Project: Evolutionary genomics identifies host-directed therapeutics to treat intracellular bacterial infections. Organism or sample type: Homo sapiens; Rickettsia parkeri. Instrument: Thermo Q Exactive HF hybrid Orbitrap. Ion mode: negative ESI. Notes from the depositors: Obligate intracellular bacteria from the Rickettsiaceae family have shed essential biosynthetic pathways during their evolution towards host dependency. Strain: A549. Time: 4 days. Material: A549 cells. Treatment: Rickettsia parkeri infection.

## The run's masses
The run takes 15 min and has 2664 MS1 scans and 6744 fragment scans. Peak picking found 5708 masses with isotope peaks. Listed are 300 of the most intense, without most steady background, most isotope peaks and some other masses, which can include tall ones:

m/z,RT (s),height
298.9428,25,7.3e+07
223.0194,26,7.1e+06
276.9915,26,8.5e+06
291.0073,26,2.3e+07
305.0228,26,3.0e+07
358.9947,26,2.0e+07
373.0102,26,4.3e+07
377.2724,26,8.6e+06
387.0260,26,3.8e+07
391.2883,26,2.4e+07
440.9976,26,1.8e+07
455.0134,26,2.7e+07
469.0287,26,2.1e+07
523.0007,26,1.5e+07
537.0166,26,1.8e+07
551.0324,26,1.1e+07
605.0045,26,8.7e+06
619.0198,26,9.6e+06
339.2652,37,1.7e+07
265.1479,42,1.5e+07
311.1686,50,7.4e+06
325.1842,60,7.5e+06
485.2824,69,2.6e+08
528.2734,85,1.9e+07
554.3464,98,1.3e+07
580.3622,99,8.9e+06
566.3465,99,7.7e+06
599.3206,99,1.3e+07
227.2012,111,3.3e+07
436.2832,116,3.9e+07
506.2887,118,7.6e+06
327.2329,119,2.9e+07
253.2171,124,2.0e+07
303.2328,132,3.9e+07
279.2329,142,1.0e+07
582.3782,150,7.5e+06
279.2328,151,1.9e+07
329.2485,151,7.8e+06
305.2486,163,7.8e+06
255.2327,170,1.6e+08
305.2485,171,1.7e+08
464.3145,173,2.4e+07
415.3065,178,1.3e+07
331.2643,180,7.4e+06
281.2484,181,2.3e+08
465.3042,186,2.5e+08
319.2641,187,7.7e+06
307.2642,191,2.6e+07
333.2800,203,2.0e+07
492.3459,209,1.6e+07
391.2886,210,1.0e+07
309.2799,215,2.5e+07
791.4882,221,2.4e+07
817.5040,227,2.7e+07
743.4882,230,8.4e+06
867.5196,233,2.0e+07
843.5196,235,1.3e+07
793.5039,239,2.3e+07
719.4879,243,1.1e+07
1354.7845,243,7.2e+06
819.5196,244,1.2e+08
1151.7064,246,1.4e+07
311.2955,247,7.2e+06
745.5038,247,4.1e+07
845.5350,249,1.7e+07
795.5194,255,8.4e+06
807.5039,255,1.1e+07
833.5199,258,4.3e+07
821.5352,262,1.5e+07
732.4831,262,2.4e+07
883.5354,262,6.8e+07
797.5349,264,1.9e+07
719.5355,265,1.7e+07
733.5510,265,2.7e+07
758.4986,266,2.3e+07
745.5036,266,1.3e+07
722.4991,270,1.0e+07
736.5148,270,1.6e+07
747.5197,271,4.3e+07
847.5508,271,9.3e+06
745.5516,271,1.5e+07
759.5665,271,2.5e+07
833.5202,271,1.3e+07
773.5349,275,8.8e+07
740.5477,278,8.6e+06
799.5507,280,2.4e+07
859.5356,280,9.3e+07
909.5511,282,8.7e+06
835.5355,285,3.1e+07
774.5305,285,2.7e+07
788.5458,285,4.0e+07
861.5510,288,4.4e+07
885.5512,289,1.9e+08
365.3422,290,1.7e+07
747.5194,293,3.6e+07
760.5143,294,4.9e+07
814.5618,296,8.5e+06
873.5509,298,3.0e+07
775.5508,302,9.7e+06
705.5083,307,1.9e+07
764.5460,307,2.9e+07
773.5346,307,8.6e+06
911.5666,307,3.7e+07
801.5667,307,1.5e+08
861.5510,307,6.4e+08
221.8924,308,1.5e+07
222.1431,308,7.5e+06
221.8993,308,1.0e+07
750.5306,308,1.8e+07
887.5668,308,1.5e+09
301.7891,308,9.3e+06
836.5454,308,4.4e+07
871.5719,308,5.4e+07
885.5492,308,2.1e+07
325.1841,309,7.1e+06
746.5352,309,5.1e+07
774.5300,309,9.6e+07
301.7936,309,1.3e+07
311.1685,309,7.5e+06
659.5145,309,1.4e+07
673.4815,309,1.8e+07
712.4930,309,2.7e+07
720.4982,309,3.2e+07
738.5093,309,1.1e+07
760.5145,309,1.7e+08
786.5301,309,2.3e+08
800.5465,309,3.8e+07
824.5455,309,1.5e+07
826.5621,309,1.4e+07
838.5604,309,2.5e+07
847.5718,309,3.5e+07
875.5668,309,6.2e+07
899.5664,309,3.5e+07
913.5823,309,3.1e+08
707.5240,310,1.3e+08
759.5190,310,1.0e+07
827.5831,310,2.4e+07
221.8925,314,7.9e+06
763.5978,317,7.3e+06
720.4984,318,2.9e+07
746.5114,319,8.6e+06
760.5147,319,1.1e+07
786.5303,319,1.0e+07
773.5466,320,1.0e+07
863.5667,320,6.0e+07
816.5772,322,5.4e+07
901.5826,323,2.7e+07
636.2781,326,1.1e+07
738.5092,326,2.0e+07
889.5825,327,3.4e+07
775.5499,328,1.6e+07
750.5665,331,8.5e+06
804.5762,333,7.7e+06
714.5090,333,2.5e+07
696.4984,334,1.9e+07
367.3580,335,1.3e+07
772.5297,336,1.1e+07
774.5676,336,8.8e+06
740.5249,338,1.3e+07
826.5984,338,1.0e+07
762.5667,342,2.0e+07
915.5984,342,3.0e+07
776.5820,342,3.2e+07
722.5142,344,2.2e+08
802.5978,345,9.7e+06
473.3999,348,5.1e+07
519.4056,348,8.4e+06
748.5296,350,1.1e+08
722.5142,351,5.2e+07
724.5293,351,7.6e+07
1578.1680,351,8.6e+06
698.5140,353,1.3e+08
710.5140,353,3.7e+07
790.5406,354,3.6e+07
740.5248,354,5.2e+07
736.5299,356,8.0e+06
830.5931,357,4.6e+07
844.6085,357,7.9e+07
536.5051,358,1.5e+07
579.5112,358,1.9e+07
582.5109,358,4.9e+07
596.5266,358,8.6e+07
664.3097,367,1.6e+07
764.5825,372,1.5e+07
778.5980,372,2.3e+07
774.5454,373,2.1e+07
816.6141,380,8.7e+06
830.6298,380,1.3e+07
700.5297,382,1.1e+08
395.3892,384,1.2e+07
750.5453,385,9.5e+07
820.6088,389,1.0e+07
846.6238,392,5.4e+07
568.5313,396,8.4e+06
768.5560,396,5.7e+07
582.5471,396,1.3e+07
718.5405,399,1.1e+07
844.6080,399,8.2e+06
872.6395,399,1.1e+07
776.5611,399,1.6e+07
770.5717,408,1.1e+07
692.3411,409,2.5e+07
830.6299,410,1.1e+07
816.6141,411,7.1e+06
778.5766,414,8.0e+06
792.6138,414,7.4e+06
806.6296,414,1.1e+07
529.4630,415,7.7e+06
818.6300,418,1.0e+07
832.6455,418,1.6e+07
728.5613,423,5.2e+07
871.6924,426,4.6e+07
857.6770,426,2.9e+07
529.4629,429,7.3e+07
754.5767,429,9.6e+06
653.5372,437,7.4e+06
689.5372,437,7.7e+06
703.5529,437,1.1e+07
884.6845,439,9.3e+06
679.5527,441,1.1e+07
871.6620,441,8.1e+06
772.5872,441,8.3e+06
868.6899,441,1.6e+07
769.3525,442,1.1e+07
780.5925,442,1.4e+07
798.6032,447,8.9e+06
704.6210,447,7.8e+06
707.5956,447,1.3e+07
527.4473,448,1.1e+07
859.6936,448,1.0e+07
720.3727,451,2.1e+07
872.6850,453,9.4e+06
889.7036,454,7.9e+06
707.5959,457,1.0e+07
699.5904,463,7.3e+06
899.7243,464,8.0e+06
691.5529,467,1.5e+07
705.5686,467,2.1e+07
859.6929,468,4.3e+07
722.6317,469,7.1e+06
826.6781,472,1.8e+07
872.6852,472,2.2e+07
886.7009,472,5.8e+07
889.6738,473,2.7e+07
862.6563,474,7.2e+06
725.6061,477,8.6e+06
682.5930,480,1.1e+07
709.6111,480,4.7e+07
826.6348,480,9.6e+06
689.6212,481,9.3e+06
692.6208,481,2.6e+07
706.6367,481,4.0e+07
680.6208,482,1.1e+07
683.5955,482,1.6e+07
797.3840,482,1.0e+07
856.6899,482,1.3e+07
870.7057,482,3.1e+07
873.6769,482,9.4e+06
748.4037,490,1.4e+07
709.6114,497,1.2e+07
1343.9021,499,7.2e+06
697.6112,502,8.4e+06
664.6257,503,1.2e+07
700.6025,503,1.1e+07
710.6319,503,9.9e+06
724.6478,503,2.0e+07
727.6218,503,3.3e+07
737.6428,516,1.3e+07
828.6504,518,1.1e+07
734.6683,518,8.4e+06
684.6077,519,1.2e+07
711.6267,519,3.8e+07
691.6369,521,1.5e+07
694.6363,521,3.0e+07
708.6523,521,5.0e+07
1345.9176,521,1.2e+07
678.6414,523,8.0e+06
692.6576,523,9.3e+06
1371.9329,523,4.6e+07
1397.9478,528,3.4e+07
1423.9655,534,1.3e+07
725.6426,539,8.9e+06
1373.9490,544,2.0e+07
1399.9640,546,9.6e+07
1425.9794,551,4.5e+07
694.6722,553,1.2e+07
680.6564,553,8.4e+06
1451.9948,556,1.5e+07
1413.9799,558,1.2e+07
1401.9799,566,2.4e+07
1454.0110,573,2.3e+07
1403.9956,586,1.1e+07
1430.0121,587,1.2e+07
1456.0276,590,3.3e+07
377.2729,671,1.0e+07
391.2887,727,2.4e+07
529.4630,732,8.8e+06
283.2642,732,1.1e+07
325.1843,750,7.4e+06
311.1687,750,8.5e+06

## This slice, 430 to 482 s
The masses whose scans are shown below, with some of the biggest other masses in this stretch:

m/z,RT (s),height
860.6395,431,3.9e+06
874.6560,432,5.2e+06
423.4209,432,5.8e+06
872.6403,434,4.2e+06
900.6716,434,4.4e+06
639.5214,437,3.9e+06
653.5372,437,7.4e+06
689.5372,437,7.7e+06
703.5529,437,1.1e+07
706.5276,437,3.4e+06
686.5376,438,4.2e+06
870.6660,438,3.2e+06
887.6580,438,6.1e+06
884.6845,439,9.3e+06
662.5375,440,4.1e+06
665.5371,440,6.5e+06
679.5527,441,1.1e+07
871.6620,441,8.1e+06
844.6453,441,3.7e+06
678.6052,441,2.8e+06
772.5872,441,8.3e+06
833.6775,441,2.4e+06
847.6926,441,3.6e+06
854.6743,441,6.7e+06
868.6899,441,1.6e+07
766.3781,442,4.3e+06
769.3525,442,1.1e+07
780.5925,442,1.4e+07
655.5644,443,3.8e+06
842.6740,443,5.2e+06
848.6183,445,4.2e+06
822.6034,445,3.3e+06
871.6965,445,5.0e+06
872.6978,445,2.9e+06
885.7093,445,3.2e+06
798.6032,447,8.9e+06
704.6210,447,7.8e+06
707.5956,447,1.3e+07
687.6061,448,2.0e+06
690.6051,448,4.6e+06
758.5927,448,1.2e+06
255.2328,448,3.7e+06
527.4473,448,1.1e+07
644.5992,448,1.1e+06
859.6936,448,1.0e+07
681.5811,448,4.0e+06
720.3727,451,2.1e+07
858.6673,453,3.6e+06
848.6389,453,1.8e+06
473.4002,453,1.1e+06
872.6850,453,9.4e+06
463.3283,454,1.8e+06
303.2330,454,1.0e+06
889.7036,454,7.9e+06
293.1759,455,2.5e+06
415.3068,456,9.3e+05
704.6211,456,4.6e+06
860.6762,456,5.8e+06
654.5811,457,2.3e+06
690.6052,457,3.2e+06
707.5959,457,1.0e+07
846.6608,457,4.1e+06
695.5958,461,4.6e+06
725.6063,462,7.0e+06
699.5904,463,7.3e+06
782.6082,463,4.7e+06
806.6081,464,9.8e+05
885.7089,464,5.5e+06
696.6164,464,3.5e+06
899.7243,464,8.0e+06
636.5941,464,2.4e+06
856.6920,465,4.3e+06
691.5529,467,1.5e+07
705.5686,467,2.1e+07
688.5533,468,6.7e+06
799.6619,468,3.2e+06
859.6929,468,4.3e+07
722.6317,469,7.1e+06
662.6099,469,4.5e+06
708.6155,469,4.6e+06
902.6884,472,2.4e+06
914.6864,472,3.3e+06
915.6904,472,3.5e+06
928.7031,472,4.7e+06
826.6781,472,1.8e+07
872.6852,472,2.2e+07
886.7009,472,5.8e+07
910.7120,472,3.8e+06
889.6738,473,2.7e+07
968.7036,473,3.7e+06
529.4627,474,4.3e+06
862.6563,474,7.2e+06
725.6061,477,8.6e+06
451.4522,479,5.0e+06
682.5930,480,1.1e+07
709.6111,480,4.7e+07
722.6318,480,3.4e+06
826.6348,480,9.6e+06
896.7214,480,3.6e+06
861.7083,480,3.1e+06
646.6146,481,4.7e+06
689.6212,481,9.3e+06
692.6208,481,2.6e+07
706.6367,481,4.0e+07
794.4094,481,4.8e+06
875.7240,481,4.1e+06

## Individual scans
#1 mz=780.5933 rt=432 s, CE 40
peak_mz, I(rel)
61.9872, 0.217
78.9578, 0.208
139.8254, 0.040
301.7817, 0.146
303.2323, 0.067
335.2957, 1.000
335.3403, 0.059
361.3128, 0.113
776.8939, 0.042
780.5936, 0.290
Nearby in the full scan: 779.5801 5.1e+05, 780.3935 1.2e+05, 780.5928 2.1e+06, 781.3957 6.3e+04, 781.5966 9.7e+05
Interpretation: Ion formula C45H83NO7P-; adduct and structure open. Confidence 0.97. Class: Glycerophospholipids.
Peaks:
m/z 303.2323 C20H31O2-
m/z 335.2957 C22H39O2-
m/z 780.5936 precursor

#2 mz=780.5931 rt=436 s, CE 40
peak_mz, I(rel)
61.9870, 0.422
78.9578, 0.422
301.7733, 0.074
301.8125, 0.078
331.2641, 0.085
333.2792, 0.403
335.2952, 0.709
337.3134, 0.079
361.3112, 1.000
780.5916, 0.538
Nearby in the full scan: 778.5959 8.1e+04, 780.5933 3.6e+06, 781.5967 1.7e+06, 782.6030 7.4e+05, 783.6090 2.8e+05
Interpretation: Ion formula C45H83NO7P-; adduct and structure open. Confidence 0.91. Class: Glycerophospholipids.
Peaks:
m/z 331.2641 C22H35O2-
m/z 333.2792 C22H37O2-
m/z 335.2952 C22H39O2-
m/z 361.3112 C24H41O2-
m/z 780.5916 precursor

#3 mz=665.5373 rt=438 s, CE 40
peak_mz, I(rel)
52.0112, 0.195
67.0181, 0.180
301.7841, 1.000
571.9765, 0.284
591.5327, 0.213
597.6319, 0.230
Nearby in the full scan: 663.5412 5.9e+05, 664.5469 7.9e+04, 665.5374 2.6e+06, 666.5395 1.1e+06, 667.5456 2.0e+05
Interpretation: Tentative composition C40H73O7-. Some main peaks are unassigned, so the spectrum may be mixed.

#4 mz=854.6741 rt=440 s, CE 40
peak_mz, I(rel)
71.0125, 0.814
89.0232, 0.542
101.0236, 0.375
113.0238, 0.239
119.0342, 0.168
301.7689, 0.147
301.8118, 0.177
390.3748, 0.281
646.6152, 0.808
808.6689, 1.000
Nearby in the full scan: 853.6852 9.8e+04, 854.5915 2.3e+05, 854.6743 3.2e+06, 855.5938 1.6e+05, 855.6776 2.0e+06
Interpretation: Ion formula C49H92NO10-; adduct and structure open.

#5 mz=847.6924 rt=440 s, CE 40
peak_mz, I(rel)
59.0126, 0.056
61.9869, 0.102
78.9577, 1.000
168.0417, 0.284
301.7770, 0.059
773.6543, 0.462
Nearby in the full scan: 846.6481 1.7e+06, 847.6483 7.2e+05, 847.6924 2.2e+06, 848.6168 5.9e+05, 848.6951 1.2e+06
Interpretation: Ion formula C47H96N2O8P-; adduct and structure open.

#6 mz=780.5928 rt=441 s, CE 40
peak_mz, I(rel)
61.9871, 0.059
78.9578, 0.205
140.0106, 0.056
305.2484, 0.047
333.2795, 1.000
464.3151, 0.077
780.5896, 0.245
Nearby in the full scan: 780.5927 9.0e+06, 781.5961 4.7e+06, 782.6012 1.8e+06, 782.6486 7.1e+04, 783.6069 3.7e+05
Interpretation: A weak lead: PE O-40:4, C45H84NO7P, [M-H]-. Confidence 0.51.
Peaks:
m/z 305.2484 C20H33O2-
m/z 333.2795 C22H37O2-
m/z 464.3151 C23H47NO6P-
m/z 780.5896 precursor

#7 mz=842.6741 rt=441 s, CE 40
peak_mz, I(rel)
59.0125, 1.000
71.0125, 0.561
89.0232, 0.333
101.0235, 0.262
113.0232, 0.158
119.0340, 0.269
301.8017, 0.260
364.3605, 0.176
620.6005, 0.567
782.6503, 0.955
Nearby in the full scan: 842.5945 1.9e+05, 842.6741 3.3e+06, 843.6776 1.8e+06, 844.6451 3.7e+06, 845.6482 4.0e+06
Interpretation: Ion formula C48H92NO10-; adduct and structure open.

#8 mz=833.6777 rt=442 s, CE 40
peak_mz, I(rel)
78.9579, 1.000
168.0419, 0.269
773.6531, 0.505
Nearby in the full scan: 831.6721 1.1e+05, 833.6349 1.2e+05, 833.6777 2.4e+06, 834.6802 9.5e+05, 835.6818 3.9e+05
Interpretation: Lipid: SM 40:0;O2 (C45H93N2O6P, [M+HCOO]-). Only the total of carbons and double bonds is known.
Peaks:
m/z 168.0419 C8H8O4-•
m/z 773.6531 C44H90N2O6P- loss of C2H4O2

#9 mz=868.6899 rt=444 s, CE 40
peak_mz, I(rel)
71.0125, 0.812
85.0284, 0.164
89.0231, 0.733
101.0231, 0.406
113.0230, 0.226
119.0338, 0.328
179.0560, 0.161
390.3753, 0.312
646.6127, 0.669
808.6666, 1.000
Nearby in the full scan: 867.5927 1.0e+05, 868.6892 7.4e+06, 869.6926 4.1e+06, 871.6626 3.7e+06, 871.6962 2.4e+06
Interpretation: Appears at about the same time as scan 4, and the two masses fit one molecule, C48H91NO8, as [M+HCOO]- there and [M+CH3COO]- here. So this ion is probably C50H94NO10-.

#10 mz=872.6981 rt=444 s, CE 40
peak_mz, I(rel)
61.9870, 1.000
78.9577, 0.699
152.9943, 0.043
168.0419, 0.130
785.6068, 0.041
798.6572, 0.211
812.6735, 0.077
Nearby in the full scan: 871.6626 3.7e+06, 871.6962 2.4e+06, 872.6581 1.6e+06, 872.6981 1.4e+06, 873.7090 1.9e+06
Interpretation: Tentative composition C49H96N2O8P-. The selected precursor is its M+1 isotope peak. The spectrum may be mixed.

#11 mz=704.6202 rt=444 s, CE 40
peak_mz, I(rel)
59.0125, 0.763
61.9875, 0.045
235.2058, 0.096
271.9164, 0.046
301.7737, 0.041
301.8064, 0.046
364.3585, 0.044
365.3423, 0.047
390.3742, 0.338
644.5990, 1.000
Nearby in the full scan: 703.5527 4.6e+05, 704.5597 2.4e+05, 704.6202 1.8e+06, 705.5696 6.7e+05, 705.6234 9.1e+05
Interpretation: Ion formula C44H82NO5-; adduct and structure open. Confidence 1.00. Class: Sphingolipids.
Peaks:
m/z 235.2058 C16H27O-
m/z 364.3585 C24H46NO-
m/z 365.3423 C24H45O2-
m/z 390.3742 C26H48NO-
m/z 644.5990 C42H78NO3- loss of C2H4O2

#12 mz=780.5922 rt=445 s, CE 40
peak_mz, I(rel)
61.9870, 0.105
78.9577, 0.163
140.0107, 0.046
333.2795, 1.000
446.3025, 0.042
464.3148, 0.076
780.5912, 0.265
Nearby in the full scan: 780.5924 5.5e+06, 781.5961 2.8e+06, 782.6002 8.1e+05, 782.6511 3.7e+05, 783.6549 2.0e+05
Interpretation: Ion formula C45H83NO7P-; adduct and structure open. Confidence 0.99. Class: Glycerophospholipids.
Peaks:
m/z 140.0107 C2H7NO4P-
m/z 333.2795 C22H37O2-
m/z 446.3025 C23H45NO5P-
m/z 464.3148 C23H47NO6P-
m/z 780.5912 precursor

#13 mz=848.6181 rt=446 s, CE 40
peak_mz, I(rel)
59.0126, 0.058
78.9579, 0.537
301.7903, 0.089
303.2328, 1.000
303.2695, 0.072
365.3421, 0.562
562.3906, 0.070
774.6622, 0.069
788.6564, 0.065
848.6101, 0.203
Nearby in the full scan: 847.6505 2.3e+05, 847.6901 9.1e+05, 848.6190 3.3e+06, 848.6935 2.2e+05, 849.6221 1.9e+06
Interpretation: Lipid: PE 20:4_24:1 (C49H88NO8P, [M-H]-).
Peaks:
m/z 303.2328 C20H31O2-
m/z 303.2695 C21H35O-
m/z 365.3421 C24H45O2-
m/z 848.6101 precursor

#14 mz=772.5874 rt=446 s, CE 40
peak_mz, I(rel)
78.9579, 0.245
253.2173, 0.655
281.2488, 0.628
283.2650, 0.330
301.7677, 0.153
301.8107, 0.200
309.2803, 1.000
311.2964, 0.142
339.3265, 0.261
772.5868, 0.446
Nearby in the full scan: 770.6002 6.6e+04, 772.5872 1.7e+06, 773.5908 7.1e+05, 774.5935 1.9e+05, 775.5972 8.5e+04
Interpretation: Level 3: PE 38:1 | C43H84NO8P | [M-H]-.
Peaks:
m/z 253.2173 C16H29O2-
m/z 281.2488 C18H33O2-
m/z 309.2803 C20H37O2-
m/z 339.3265 C22H43O2-
m/z 772.5868 precursor

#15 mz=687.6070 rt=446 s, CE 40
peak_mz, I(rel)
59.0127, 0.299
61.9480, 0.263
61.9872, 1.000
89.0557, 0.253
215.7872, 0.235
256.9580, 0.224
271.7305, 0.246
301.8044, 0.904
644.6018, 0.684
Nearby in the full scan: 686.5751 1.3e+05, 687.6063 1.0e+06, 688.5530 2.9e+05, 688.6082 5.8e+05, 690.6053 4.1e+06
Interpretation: Likely inorganic or metal-containing ion. Confidence 0.65.

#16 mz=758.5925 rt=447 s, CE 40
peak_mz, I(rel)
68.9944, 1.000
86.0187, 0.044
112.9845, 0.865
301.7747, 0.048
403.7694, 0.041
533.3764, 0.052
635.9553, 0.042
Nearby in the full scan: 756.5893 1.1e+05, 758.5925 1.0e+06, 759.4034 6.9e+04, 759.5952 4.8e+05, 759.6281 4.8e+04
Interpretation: Appears at about the same time as scan 11, and together they fit one molecule, C42H79NO3, as [M+CH3COO]- there and [M+CF3COO]- here. So this ion is probably C44H79F3NO5-.

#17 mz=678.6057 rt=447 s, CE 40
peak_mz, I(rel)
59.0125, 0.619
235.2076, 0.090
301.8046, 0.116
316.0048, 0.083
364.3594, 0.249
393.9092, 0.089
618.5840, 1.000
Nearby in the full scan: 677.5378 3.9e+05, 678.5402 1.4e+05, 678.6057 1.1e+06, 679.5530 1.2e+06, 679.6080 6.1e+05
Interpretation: Ion formula C42H80NO5-; adduct and structure open. Confidence 1.00. Class: Fatty Acyls.
Peaks:
m/z 618.5840 C40H76NO3- loss of C2H4O2

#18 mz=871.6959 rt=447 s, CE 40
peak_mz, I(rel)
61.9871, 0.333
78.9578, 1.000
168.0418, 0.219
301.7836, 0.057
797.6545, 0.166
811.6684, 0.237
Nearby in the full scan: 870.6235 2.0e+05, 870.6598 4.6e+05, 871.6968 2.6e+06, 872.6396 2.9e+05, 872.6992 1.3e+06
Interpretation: [M+HCOO]- of SM 43:2;O2, C48H95N2O6P (rule-based lipid annotation). Sum composition; the individual chains are not resolved.
Peaks:
m/z 168.0418 C8H8O4-•
m/z 797.6545 C46H90N2O6P- loss of C3H6O2
m/z 811.6684 C47H92N2O6P- loss of C2H4O2

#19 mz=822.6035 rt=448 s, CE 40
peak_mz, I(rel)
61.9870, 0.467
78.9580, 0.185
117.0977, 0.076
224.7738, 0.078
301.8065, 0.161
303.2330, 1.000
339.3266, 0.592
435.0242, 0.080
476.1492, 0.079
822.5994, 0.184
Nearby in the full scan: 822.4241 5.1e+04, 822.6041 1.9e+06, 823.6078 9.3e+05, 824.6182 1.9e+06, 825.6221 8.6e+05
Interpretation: Ion formula C47H85NO8P-; adduct and structure open. Confidence 0.98. Class: Glycerophospholipids.
Peaks:
m/z 78.9580 O3P-
m/z 303.2330 C20H31O2-
m/z 339.3266 C22H43O2-
m/z 822.5994 precursor

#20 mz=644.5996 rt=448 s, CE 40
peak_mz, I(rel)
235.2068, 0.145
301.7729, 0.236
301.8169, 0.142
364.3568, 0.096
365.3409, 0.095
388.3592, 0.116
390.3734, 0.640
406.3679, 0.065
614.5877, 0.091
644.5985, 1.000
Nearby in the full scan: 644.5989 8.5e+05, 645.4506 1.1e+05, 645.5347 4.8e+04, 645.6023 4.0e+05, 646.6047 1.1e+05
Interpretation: Comes out with scan 11, and the two masses fit one molecule, C42H79NO3, as [M+CH3COO]- there and [M-H]- here. A weak lead: Cer 42:3;O2, C42H79NO3, [M-H]-. Confidence 0.62.
Peaks:
m/z 235.2068 C16H27O-
m/z 365.3409 C24H45O2-
m/z 388.3592 C26H46NO-
m/z 390.3734 C26H48NO-
m/z 406.3679 C26H48NO2-
m/z 614.5877 C41H76NO2- loss of CH2O
m/z 644.5985 precursor

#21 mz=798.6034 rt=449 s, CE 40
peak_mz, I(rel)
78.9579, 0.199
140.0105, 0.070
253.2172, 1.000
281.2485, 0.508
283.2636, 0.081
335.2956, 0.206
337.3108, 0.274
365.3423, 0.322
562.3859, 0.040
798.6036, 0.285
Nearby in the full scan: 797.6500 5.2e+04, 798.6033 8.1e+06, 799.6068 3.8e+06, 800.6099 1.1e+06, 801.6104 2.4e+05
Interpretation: Level 3: PE 40:2 | C45H86NO8P | [M-H]-.
Peaks:
m/z 253.2172 C16H29O2-
m/z 281.2485 C18H33O2-
m/z 283.2636 C18H35O2-
m/z 335.2956 C22H39O2-
m/z 337.3108 C22H41O2-
m/z 365.3423 C24H45O2-
m/z 562.3859 C29H57NO7P-
m/z 798.6036 precursor

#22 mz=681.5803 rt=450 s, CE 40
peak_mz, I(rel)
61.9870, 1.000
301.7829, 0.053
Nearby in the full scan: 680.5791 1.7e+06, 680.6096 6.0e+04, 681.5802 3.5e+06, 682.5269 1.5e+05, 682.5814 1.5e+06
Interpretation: Likely inorganic or metal-containing ion. A better scan would help confirm this. Confidence 0.78.

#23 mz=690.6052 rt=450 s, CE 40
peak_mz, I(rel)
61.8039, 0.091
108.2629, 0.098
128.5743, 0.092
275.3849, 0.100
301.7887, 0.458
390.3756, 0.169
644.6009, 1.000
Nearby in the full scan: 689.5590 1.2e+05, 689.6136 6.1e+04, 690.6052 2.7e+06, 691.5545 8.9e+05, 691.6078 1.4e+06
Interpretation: Comes out with scan 20, and together they fit one molecule, C42H79NO3, as [M-H]- there and [M+HCOO]- here. So this ion is probably C43H80NO5-.

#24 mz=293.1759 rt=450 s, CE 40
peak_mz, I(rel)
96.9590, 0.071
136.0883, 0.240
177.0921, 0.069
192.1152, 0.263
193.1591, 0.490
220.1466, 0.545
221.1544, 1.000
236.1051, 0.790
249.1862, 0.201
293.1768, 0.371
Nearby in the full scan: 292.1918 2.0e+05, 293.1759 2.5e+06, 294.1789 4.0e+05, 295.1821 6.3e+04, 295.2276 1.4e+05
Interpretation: Precursor ion composition C17H25O4-; no structure assigned.
Peaks:
m/z 136.0883 C9H12O-•
m/z 177.0921 C11H13O2-
m/z 192.1152 C12H16O2-•
m/z 193.1591 C13H21O-
m/z 220.1466 C14H20O2-•
m/z 221.1544 C14H21O2- loss of C3H4O2
m/z 236.1051 C13H16O4-•
m/z 249.1862 C16H25O2- loss of CO2
m/z 293.1768 precursor

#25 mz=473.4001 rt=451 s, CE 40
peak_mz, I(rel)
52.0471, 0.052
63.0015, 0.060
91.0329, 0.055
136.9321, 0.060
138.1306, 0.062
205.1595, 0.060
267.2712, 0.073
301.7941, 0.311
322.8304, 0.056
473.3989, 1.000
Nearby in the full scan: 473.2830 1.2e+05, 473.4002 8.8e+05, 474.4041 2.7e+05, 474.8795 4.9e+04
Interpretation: Tentative composition C31H53O3-. A better scan would help confirm this.

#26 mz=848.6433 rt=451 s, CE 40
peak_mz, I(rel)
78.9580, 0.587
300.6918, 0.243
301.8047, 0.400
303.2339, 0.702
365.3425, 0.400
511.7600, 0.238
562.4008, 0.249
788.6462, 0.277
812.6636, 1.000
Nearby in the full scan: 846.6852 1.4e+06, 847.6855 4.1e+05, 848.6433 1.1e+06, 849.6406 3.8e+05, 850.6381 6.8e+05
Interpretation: A weak lead: HexCer 41:1;O3, C47H91NO9, [M+Cl]-. This ion alone may not settle the call. Confidence 0.52.
Peaks:
m/z 365.3425 C24H45O2-
m/z 812.6636 C47H90NO9- loss of HCl

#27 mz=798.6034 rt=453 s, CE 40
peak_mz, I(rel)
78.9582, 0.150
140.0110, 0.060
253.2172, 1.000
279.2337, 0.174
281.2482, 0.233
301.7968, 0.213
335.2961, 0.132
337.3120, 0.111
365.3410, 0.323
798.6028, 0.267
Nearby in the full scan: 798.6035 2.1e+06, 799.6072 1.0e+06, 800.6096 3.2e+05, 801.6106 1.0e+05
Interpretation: [M-H]- of PE 40:2, C45H86NO8P (rule-based lipid annotation).
Peaks:
m/z 78.9582 O3P-
m/z 140.0110 C2H7NO4P-
m/z 253.2172 C16H29O2-
m/z 281.2482 C18H33O2-
m/z 335.2961 C22H39O2-
m/z 365.3410 C24H45O2-
m/z 798.6028 precursor

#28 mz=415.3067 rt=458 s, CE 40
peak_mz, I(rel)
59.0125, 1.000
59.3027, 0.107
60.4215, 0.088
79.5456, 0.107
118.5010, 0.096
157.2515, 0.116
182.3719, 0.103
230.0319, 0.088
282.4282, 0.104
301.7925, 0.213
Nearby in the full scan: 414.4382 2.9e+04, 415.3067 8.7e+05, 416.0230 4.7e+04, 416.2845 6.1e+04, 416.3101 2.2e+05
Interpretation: Tentative composition C23H43O6-.

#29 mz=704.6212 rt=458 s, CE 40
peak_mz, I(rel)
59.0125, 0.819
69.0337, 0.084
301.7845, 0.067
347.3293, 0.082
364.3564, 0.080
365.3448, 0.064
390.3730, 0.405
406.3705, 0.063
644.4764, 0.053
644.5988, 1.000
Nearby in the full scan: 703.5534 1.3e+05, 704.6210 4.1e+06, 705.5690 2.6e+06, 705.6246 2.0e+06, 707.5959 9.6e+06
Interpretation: Ion formula C44H82NO5-; adduct and structure open. Confidence 1.00. Class: Sphingolipids.
Peaks:
m/z 69.0337 C4H5O-
m/z 390.3730 C26H48NO-
m/z 644.5988 C42H78NO3- loss of C2H4O2

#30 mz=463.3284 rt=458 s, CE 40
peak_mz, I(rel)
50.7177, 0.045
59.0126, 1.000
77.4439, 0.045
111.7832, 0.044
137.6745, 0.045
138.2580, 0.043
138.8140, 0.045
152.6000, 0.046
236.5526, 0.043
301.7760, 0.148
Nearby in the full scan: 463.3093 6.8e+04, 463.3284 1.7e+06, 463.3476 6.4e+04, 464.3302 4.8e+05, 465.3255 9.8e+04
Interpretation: Tentative composition C24H47O8-. A better scan would help confirm this.

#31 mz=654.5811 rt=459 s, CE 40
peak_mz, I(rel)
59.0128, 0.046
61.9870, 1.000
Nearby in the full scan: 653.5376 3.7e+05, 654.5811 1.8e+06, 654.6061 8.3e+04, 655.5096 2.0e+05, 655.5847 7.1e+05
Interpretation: Likely inorganic or metal-containing ion. Confidence 0.80.

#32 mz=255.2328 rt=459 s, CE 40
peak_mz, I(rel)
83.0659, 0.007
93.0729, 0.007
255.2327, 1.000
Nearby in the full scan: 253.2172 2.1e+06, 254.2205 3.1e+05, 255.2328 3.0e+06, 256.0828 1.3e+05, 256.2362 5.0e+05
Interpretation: Tentative composition C16H31O2-. A better scan would help confirm this.

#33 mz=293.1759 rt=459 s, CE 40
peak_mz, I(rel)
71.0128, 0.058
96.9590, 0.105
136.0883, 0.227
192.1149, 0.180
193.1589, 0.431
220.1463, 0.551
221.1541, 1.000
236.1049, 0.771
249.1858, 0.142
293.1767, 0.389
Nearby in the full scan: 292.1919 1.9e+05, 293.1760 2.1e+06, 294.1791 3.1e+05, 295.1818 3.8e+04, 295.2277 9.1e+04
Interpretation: Precursor ion composition C17H25O4-; no structure assigned.
Peaks:
m/z 71.0128 C3H3O2-
m/z 136.0883 C9H12O-•
m/z 192.1149 C12H16O2-•
m/z 193.1589 C13H21O-
m/z 220.1463 C14H20O2-•
m/z 221.1541 C14H21O2- loss of C3H4O2
m/z 236.1049 C13H16O4-•
m/z 249.1858 C16H25O2- loss of CO2
m/z 293.1767 precursor

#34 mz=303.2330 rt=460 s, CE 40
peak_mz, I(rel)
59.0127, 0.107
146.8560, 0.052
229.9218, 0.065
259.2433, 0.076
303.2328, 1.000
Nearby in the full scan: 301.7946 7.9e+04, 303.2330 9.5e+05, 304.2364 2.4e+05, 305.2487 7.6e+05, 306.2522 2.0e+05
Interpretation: Tentative composition C20H31O2-. Possibly formed in the source.

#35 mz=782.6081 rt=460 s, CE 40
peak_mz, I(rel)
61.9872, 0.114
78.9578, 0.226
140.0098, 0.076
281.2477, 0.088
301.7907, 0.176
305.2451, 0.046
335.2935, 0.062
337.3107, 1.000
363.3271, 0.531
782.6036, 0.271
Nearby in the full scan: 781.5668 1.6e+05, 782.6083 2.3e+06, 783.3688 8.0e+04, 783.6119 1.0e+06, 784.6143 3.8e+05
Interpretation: Ion formula C45H85NO7P-; adduct and structure open. Confidence 1.00. Class: Glycerophospholipids.
Peaks:
m/z 281.2477 C18H33O2-
m/z 337.3107 C22H41O2-
m/z 363.3271 C24H43O2-
m/z 782.6036 precursor

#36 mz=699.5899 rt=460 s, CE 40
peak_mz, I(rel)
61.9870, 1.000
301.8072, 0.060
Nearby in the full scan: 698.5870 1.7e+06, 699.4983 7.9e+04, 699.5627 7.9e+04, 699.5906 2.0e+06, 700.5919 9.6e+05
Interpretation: Likely inorganic or metal-containing ion. A better scan would help confirm this. Confidence 0.78.

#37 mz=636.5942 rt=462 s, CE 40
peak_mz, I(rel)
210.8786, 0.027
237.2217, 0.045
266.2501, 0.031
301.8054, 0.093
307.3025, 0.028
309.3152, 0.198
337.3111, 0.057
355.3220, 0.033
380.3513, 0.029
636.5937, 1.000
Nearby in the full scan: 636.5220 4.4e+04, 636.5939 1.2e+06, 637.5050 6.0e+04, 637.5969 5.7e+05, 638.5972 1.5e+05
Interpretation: A weak lead: Cer 40:1;O3, C40H79NO4, [M-H]-. Confidence 0.54.
Peaks:
m/z 237.2217 C16H29O-
m/z 309.3152 C21H41O-
m/z 337.3111 C22H41O2-
m/z 355.3220 C22H43O3-
m/z 636.5937 precursor

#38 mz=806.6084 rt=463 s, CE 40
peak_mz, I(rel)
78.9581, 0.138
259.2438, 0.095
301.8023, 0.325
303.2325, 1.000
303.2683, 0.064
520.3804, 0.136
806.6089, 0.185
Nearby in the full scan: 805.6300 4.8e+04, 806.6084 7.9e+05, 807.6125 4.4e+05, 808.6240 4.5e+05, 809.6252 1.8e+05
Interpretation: Likely formula C47H86NO7P ([M-H]-, ion C47H85NO7P-). Confidence 0.80. Class: Glycerophospholipids.
Peaks:
m/z 78.9581 O3P-
m/z 303.2325 C20H31O2-
m/z 303.2683 C21H35O-
m/z 806.6089 precursor

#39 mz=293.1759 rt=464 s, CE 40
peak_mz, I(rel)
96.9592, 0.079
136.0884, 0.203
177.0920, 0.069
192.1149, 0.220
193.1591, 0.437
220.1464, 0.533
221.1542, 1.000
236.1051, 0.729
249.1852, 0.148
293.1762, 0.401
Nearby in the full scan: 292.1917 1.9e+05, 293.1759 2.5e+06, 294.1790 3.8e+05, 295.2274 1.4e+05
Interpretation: Level 4: C17H25O4-.
Peaks:
m/z 136.0884 C9H12O-•
m/z 177.0920 C11H13O2-
m/z 192.1149 C12H16O2-•
m/z 193.1591 C13H21O-
m/z 220.1464 C14H20O2-•
m/z 221.1542 C14H21O2- loss of C3H4O2
m/z 236.1051 C13H16O4-•
m/z 249.1852 C16H25O2- loss of CO2
m/z 293.1762 precursor

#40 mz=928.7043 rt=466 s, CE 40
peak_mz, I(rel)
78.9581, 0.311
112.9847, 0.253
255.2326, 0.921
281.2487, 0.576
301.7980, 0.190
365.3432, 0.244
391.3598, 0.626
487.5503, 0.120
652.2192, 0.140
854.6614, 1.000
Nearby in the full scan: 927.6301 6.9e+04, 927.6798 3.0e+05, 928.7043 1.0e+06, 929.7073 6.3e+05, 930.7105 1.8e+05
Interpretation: phosphatidylcholine; PC 42:2; C50H96NO8P; [M+CH3COO]-.
Peaks:
m/z 78.9581 O3P-
m/z 255.2326 C16H31O2-
m/z 281.2487 C18H33O2-
m/z 365.3432 C24H45O2-
m/z 854.6614 C49H93NO8P- loss of C3H6O2

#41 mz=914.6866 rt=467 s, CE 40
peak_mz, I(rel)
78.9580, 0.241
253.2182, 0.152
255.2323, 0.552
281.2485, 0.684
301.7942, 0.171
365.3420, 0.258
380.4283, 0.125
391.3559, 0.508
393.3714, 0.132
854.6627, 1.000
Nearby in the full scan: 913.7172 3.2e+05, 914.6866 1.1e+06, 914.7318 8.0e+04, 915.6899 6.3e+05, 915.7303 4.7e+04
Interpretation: Appears at about the same time as scan 40, and together they fit one molecule, C50H96NO8P, as [M+CH3COO]- there and [M+HCOO]- here. Lipid: PC 42:2 (C50H96NO8P, [M+HCOO]-).
Peaks:
m/z 78.9580 O3P-
m/z 255.2323 C16H31O2-
m/z 281.2485 C18H33O2-
m/z 365.3420 C24H45O2-
m/z 854.6627 C49H93NO8P- loss of C2H4O2

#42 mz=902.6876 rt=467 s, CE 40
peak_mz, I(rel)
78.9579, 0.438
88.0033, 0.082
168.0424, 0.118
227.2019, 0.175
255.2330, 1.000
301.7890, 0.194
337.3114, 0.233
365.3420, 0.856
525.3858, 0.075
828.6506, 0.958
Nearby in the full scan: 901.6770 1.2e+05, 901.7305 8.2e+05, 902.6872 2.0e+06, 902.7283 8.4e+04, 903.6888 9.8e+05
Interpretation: PC 16:0_24:1, C48H94NO8P, [M+CH3COO]-; phosphatidylcholine by its class-specific fragments.
Peaks:
m/z 88.0033 C2H2NO3-
m/z 168.0424 C4H11NO4P-
m/z 227.2019 C14H27O2-
m/z 255.2330 C16H31O2-
m/z 337.3114 C22H41O2-
m/z 365.3420 C24H45O2-

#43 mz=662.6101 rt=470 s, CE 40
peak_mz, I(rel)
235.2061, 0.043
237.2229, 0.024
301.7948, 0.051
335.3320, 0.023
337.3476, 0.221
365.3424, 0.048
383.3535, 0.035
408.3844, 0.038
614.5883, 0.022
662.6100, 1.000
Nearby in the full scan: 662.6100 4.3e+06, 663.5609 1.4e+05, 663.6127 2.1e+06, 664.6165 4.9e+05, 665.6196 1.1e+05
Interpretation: Ion formula C42H80NO4-; adduct and structure open. Confidence 0.99. Class: Fatty Acyls.
Peaks:
m/z 235.2061 C16H27O-
m/z 237.2229 C16H29O-
m/z 335.3320 C23H43O-
m/z 337.3476 C23H45O-
m/z 365.3424 C24H45O2-
m/z 383.3535 C24H47O3-
m/z 408.3844 C26H50NO2-
m/z 614.5883 C41H76NO2- loss of CH4O2
m/z 662.6100 precursor

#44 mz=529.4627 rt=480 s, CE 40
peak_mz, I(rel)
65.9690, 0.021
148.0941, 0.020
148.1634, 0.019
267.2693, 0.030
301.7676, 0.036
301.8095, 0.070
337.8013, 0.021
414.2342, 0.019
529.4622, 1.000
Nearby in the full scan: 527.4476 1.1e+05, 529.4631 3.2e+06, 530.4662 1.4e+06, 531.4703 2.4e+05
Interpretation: Tentative composition C35H61O3-. A better scan would help confirm this.

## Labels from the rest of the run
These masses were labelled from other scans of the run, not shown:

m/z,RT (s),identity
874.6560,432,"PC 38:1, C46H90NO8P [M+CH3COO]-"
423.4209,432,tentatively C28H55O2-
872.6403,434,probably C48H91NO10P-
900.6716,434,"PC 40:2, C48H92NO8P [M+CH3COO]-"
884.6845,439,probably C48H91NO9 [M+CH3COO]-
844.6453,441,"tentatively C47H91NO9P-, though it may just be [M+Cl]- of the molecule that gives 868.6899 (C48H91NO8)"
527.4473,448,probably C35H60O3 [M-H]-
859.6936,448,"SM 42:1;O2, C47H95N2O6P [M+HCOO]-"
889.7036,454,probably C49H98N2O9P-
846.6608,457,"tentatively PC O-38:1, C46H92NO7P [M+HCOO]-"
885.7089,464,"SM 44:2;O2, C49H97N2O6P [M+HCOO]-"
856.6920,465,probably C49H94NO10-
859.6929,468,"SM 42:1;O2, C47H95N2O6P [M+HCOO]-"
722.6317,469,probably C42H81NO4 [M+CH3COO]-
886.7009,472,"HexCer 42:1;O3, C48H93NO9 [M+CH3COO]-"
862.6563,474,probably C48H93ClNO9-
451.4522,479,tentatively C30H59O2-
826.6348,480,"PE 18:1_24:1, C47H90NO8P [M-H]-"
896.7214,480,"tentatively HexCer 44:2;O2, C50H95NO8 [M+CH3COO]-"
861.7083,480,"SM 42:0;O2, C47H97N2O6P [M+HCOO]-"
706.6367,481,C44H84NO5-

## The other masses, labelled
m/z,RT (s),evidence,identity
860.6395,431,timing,probably [M+HCOO]- of the molecule that gives 874.6560 (PC 38:1)
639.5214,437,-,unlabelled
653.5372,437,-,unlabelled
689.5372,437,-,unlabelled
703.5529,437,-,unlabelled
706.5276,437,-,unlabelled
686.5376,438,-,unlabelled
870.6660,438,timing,probably [M+HCOO]- of the molecule that gives 884.6845 (C48H91NO9)
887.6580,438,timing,probably [M+NO3]- of the molecule that gives 884.6845 (C48H91NO9)
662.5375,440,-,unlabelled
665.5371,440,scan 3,tentatively C40H73O7- (the spectrum may be mixed)
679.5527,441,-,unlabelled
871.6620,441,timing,probably [M+NO3]- of the molecule that gives 868.6899 (C48H91NO8)
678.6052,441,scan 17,C42H80NO5-
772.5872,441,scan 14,"PE 38:1, C43H84NO8P [M-H]-"
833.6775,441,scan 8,"SM 40:0;O2, C45H93N2O6P [M+HCOO]-"
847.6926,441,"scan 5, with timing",probably [M+CH3COO]- of the molecule that gives 833.6775 (SM 40:0;O2)
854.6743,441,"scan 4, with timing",probably [M+HCOO]- of the molecule that gives 868.6899 (C48H91NO8)
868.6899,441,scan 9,probably C48H91NO8 [M+CH3COO]-
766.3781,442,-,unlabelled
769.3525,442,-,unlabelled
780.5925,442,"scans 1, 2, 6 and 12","tentatively PE O-40:4, C45H84NO7P [M-H]-"
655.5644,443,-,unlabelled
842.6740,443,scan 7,probably C48H92NO10-
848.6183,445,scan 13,"PE 20:4_24:1, C49H88NO8P [M-H]-"
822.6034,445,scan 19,C47H85NO8P-
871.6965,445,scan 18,"SM 43:2;O2, C48H95N2O6P [M+HCOO]-"
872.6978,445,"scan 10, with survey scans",probably an isotope peak of 871.6965
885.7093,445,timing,probably [M+CH3COO]- of the molecule that gives 871.6965 (SM 43:2;O2)
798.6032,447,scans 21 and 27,"PE 40:2, C45H86NO8P [M-H]-"
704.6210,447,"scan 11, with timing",probably [M+CH3COO]- of the molecule that gives 644.5992 (tentatively Cer 42:3;O2)
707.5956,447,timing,probably [M+NO3]- of the molecule that gives 644.5992 (tentatively Cer 42:3;O2)
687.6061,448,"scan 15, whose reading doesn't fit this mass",unlabelled
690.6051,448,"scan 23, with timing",probably [M+HCOO]- of the molecule that gives 644.5992 (tentatively Cer 42:3;O2)
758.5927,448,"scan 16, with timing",probably [M+CF3COO]- of the molecule that gives 644.5992 (tentatively Cer 42:3;O2)
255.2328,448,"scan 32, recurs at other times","tentatively C16H31O2- (perhaps background, or a peak's tail)"
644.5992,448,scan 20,"tentatively Cer 42:3;O2, C42H79NO3 [M-H]-"
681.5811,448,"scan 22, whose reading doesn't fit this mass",unlabelled
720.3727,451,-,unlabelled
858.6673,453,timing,probably [M+HCOO]- of the molecule that gives 848.6389 (tentatively HexCer 41:1;O3)
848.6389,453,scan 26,"tentatively HexCer 41:1;O3, C47H91NO9 [M+Cl]-"
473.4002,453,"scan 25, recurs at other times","tentatively C31H53O3- (perhaps background, or a peak's tail)"
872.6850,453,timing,probably [M+CH3COO]- of the molecule that gives 848.6389 (tentatively HexCer 41:1;O3)
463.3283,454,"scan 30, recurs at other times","tentatively C24H47O8- (perhaps background, or a peak's tail)"
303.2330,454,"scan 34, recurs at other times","tentatively C20H31O2- (perhaps background, or a peak's tail)"
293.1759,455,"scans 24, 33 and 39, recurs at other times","C17H25O4- (perhaps background, or a peak's tail)"
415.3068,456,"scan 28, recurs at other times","tentatively C23H43O6- (perhaps background, or a peak's tail)"
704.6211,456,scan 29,"C44H82NO5-, which with 690.6052 and 707.5959 fits [M+CH3COO]- of C42H79NO3"
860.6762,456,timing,probably [M+CH3COO]- of the molecule that gives 846.6608 (tentatively PC O-38:1)
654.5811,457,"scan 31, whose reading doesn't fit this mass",unlabelled
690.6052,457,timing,probably [M+HCOO]- of the molecule that gives 704.6211 (C42H79NO3)
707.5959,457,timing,probably [M+NO3]- of the molecule that gives 704.6211 (C42H79NO3)
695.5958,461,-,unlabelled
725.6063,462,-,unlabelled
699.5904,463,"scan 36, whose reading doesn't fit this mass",unlabelled
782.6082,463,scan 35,C45H85NO7P-
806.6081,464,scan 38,probably C47H86NO7P [M-H]-
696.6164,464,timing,probably [M+CH3COO]- of the molecule that gives 636.5941 (tentatively Cer 40:1;O3)
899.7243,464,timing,probably [M+CH3COO]- of the molecule that gives 885.7089 (SM 44:2;O2)
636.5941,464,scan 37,"tentatively Cer 40:1;O3, C40H79NO4 [M-H]-"
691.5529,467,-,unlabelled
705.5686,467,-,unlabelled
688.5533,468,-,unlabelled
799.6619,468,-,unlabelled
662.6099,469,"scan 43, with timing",probably [M-H]- of the molecule that gives 722.6317 (C42H81NO4)
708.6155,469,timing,probably [M+HCOO]- of the molecule that gives 722.6317 (C42H81NO4)
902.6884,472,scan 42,"PC 16:0_24:1, C48H94NO8P [M+CH3COO]-"
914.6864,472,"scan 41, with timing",probably [M+HCOO]- of the molecule that gives 928.7031 (PC 42:2)
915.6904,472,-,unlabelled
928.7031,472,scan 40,"PC 42:2, C50H96NO8P [M+CH3COO]-"
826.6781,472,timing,probably [M-H]- of the molecule that gives 886.7009 (HexCer 42:1;O3)
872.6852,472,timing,probably [M+HCOO]- of the molecule that gives 886.7009 (HexCer 42:1;O3)
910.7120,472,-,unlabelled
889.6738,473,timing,probably [M+NO3]- of the molecule that gives 886.7009 (HexCer 42:1;O3)
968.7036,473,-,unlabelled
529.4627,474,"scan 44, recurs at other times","tentatively C35H61O3- (perhaps background, or a peak's tail)"
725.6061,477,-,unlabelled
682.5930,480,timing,probably [M+Cl]- of the molecule that gives 706.6367 (C42H81NO3)
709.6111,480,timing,probably [M+NO3]- of the molecule that gives 706.6367 (C42H81NO3)
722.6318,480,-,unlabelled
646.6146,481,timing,probably [M-H]- of the molecule that gives 706.6367 (C42H81NO3)
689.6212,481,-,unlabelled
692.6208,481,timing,probably [M+HCOO]- of the molecule that gives 706.6367 (C42H81NO3)
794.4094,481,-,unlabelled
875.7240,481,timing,probably [M+CH3COO]- of the molecule that gives 861.7083 (SM 42:0;O2)

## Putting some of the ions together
- At 432 s, 2 masses probably come from one molecule, PC 38:1 (C46H90NO8P): 874.6560 [M+CH3COO]- and 860.6395 [M+HCOO]-.
- At 439 s, 3 masses probably come from one molecule, C48H91NO9: 884.6845 [M+CH3COO]-, 870.6660 [M+HCOO]- and 887.6580 [M+NO3]-.
- At 441 s, 2 masses probably come from one molecule, SM 40:0;O2 (C45H93N2O6P): 833.6775 [M+HCOO]- and 847.6926 [M+CH3COO]-.
- At 441 s, 3 masses probably come from one molecule, C48H91NO8: 868.6899 [M+CH3COO]-, 854.6743 [M+HCOO]- and 871.6620 [M+NO3]-.
- At 445 s, 2 masses probably come from one molecule, SM 43:2;O2 (C48H95N2O6P): 871.6965 [M+HCOO]- and 885.7093 [M+CH3COO]-.
- At 448 s, 5 masses probably come from one molecule, tentatively Cer 42:3;O2 (C42H79NO3): 644.5992 [M-H]-, 690.6051 [M+HCOO]-, 704.6210 [M+CH3COO]-, 707.5956 [M+NO3]- and 758.5927 [M+CF3COO]-.
- At 453 s, 3 masses probably come from one molecule, tentatively HexCer 41:1;O3 (C47H91NO9): 848.6389 [M+Cl]-, 858.6673 [M+HCOO]- and 872.6850 [M+CH3COO]-.
- At 456 s, 3 masses probably come from one molecule, C42H79NO3: 704.6211 [M+CH3COO]-, 690.6052 [M+HCOO]- and 707.5959 [M+NO3]-.
- At 457 s, 2 masses probably come from one molecule, tentatively PC O-38:1 (C46H92NO7P): 846.6608 [M+HCOO]- and 860.6762 [M+CH3COO]-.
- At 464 s, 2 masses probably come from one molecule, SM 44:2;O2 (C49H97N2O6P): 885.7089 [M+HCOO]- and 899.7243 [M+CH3COO]-.
- At 464 s, 2 masses probably come from one molecule, tentatively Cer 40:1;O3 (C40H79NO4): 636.5941 [M-H]- and 696.6164 [M+CH3COO]-.
- At 469 s, 3 masses probably come from one molecule, C42H81NO4: 722.6317 [M+CH3COO]-, 662.6099 [M-H]- and 708.6155 [M+HCOO]-.
- At 472 s, 2 masses probably come from one molecule, PC 42:2 (C50H96NO8P): 928.7031 [M+CH3COO]- and 914.6864 [M+HCOO]-.
- At 472 s, 4 masses probably come from one molecule, HexCer 42:1;O3 (C48H93NO9): 886.7009 [M+CH3COO]-, 826.6781 [M-H]-, 872.6852 [M+HCOO]- and 889.6738 [M+NO3]-.
- At 480 s, 2 masses probably come from one molecule, SM 42:0;O2 (C47H97N2O6P): 861.7083 [M+HCOO]- and 875.7240 [M+CH3COO]-.
- At 481 s, 5 masses probably come from one molecule, C42H81NO3: 706.6367 [M+CH3COO]-, 646.6146 [M-H]-, 692.6208 [M+HCOO]-, 682.5930 [M+Cl]- and 709.6111 [M+NO3]-.